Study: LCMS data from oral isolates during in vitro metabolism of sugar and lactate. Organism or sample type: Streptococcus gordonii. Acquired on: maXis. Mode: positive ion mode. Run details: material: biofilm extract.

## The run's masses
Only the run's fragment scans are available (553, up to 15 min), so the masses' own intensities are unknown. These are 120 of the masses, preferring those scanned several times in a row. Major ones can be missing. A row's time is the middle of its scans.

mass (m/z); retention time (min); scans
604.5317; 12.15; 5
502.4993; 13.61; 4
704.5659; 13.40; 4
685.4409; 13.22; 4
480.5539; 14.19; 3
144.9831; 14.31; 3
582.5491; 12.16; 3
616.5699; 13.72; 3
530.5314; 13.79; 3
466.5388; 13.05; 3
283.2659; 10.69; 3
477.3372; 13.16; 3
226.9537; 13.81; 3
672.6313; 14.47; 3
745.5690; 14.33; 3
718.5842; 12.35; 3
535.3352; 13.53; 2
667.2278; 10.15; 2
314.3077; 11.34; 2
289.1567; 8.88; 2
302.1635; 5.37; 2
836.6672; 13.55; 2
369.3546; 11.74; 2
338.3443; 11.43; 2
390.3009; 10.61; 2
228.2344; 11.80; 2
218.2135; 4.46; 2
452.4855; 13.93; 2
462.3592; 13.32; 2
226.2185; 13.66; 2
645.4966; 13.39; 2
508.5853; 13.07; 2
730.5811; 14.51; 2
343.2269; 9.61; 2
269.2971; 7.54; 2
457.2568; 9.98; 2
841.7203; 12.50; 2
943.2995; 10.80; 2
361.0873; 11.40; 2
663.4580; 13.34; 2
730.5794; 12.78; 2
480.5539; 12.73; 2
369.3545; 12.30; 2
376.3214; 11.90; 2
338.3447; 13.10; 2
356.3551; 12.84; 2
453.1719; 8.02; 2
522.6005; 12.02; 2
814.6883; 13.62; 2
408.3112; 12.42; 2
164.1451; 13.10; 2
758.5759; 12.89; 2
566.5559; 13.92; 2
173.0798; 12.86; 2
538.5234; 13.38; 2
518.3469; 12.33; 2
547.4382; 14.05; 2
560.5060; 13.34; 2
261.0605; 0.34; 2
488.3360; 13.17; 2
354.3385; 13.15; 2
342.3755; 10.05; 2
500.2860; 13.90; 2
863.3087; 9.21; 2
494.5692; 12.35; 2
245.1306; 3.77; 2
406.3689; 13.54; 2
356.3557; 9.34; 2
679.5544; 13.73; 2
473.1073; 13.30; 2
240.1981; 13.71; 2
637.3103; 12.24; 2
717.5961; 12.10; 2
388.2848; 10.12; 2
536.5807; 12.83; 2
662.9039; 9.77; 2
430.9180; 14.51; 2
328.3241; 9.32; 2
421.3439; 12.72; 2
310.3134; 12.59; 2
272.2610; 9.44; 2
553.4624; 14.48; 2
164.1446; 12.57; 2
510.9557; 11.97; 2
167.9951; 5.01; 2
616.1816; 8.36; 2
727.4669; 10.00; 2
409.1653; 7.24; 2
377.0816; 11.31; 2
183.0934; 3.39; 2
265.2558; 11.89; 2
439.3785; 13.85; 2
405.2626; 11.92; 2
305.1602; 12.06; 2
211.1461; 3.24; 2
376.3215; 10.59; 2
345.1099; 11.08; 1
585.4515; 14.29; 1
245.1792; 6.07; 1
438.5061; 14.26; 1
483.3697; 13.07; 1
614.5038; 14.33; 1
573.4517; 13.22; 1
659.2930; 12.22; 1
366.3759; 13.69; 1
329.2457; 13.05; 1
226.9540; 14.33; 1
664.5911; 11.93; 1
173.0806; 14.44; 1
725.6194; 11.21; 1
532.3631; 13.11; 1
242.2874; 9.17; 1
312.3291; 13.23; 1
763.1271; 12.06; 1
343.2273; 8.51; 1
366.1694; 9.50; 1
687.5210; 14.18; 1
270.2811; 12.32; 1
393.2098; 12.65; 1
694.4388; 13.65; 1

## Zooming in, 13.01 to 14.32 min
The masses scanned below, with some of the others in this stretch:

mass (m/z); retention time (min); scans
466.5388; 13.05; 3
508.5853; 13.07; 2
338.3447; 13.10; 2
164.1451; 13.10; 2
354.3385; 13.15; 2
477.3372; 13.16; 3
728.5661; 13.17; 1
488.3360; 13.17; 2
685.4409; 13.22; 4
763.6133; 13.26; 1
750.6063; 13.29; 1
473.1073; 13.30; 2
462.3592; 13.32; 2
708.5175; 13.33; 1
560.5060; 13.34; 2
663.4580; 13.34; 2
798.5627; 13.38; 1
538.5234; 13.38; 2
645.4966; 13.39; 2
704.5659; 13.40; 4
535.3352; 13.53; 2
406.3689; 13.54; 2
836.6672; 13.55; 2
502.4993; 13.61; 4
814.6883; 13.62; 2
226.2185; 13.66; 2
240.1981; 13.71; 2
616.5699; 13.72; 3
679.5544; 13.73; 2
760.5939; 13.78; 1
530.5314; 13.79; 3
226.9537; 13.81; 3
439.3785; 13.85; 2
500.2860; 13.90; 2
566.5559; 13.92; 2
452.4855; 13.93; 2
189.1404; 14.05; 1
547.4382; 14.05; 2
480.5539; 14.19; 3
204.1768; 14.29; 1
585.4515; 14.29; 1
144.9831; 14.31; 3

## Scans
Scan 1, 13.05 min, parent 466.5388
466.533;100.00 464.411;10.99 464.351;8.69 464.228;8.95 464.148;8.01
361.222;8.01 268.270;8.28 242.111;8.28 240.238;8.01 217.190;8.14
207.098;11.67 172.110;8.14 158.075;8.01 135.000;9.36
Best ion formula, uncertain: C32H68N+. This scan alone may not settle the call.

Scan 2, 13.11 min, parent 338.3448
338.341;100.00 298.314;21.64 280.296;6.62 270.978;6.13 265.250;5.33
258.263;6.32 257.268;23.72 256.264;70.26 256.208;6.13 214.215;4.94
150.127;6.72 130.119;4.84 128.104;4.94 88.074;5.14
Tentatively N-cyclohexylhexadecanamide, CCCCCCCCCCCCCCCC(=O)NC1CCCCC1 or a related isomer (C22H43NO, [M+H]+).
Annotated peaks: 88.074: C4H10NO+; 150.127: C10H16N+; 214.215: C13H28NO+; 256.264: C16H34NO+; 265.250: C18H33O+; 280.296: C19H38N+; 338.341: C22H44NO+ precursor

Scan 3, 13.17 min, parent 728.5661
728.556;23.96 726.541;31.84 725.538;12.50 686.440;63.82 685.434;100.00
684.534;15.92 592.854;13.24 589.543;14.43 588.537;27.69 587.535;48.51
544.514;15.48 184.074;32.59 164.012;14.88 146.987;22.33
Best ion formula, uncertain: C41H79NO7P+. This scan alone may not settle the call.

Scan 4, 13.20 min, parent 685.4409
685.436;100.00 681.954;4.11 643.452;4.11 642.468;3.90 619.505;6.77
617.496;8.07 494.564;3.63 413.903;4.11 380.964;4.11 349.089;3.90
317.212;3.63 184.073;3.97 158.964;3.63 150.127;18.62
Best ion formula, uncertain: C42H63NaO4P+. This ion alone may not settle the call.

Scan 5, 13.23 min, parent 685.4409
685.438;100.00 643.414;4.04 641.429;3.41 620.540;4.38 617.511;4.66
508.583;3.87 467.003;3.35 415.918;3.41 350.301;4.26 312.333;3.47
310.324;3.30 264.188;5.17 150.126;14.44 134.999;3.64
Best ion formula, uncertain: C42H63NaO4P+. This ion alone may not settle the call.

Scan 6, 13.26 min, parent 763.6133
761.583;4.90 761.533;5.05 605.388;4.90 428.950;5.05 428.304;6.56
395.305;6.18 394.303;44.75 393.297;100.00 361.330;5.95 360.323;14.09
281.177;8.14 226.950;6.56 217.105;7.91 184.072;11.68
Composition C44H84NaO8+; not identified further. This scan alone may not settle the call.
Annotated peaks: 281.177: C16H25O4+; 361.330: C21H45O4+

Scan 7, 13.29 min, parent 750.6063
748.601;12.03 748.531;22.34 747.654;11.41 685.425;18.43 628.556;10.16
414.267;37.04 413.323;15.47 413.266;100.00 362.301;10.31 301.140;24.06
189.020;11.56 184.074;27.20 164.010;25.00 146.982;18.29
Candidate ion formulas, none certain: C48H80NO5+, score 0.19.

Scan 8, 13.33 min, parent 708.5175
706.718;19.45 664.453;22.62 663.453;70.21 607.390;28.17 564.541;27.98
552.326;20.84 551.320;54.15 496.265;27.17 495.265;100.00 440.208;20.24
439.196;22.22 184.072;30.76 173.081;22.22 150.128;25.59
Precursor loses C2H7N to 663.453. Fragments with one fitting formula: 150.128 C10H16N+.

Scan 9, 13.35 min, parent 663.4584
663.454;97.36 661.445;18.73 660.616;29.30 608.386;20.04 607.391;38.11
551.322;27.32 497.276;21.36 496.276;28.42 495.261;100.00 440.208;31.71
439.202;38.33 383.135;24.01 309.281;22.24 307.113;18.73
Likely formula C42H63O4P ([M+H]+, ion C42H64O4P+).

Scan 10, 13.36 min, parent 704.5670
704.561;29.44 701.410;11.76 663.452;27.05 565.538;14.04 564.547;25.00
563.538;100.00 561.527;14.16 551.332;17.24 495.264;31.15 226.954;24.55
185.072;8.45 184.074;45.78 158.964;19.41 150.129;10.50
Best ion formula, uncertain: C39H79NO7P+.
Annotated peaks: 561.527: C37H69O3+; 563.538: C37H71O3+; 704.561: C39H79NO7P+ precursor

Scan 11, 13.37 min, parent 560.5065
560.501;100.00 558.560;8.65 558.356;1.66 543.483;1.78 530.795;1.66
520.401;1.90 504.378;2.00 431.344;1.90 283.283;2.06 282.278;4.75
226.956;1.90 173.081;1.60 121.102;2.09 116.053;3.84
Composition C34H67NNaO3+; not identified further. This ion alone may not settle the call.

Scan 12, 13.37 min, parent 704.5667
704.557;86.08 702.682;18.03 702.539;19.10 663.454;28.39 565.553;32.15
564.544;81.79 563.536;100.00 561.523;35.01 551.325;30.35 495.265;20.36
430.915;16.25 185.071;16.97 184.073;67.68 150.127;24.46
Best ion formula, uncertain: C39H79NO7P+. Likely class: Glycerophospholipids. This scan alone may not settle the call.
Annotated peaks: 150.127: C10H16N+; 561.523: C37H69O3+; 563.536: C37H71O3+; 565.553: C37H73O3+; 704.557: C39H79NO7P+ precursor

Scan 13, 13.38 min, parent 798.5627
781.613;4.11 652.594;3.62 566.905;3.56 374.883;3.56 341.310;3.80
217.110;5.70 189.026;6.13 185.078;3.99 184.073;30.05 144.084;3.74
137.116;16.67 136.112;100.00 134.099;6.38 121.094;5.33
Best ion formula, uncertain: C44H81NO9P+.
Annotated peaks: 136.112: C9H14N+; 184.073: C5H15NO4P+

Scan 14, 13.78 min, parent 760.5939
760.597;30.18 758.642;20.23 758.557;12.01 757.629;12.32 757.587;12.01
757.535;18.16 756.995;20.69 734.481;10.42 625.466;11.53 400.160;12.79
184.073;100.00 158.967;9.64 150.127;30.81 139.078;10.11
Best ion formula, uncertain: C42H83NO8P+. This scan alone may not settle the call.

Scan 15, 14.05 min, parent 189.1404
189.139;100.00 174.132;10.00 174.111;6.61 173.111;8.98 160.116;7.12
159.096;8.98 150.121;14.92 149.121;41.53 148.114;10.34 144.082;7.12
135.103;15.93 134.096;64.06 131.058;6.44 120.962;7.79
Composition C12H17N2+; not identified further.
Annotated peaks: 134.096: C9H12N+; 144.082: C10H10N+; 148.114: C10H14N+; 189.139: C12H17N2+ precursor

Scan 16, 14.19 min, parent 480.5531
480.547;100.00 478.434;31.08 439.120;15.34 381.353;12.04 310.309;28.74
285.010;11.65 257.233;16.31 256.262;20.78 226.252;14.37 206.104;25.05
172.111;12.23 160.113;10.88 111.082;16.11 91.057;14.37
Fragments with one fitting formula: 111.082 C7H11O+.

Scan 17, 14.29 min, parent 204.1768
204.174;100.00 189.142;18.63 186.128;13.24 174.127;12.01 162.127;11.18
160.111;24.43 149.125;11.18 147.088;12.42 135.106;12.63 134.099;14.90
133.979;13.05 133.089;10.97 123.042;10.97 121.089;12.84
Best ion formula, uncertain: C14H22N+. This scan alone may not settle the call.

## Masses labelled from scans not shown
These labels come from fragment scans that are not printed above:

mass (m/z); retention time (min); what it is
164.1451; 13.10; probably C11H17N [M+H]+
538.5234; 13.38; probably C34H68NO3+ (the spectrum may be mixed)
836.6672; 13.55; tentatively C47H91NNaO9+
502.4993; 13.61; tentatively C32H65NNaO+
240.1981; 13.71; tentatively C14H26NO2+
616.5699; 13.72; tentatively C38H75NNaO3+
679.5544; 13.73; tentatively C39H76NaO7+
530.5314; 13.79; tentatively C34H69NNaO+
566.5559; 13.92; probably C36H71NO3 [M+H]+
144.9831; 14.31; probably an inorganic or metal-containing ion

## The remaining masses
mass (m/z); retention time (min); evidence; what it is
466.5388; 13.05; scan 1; tentatively C32H68N+
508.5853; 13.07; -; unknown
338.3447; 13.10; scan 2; tentatively N-cyclohexylhexadecanamide or an isomer, C22H43NO [M+H]+, usually a lab contaminant
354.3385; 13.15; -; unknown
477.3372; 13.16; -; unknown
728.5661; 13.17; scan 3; tentatively C41H79NO7P+
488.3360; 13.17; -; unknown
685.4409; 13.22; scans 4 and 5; tentatively C42H63NaO4P+
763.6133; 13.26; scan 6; probably C44H84NaO8+
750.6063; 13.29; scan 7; unknown
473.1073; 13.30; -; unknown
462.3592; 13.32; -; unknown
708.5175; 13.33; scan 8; unknown
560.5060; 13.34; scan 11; probably C34H67NNaO3+
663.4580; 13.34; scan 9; probably C42H63O4P [M+H]+
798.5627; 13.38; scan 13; tentatively C44H81NO9P+
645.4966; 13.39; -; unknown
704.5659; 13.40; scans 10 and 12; tentatively C39H79NO7P+
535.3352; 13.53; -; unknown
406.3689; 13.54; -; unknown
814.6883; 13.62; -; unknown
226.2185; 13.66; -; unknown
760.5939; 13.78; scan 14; tentatively C42H83NO8P+
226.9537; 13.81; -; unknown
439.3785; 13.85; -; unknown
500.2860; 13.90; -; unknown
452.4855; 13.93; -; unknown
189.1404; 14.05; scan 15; C12H17N2+
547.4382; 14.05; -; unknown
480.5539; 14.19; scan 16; unknown
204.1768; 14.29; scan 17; tentatively C14H22N+
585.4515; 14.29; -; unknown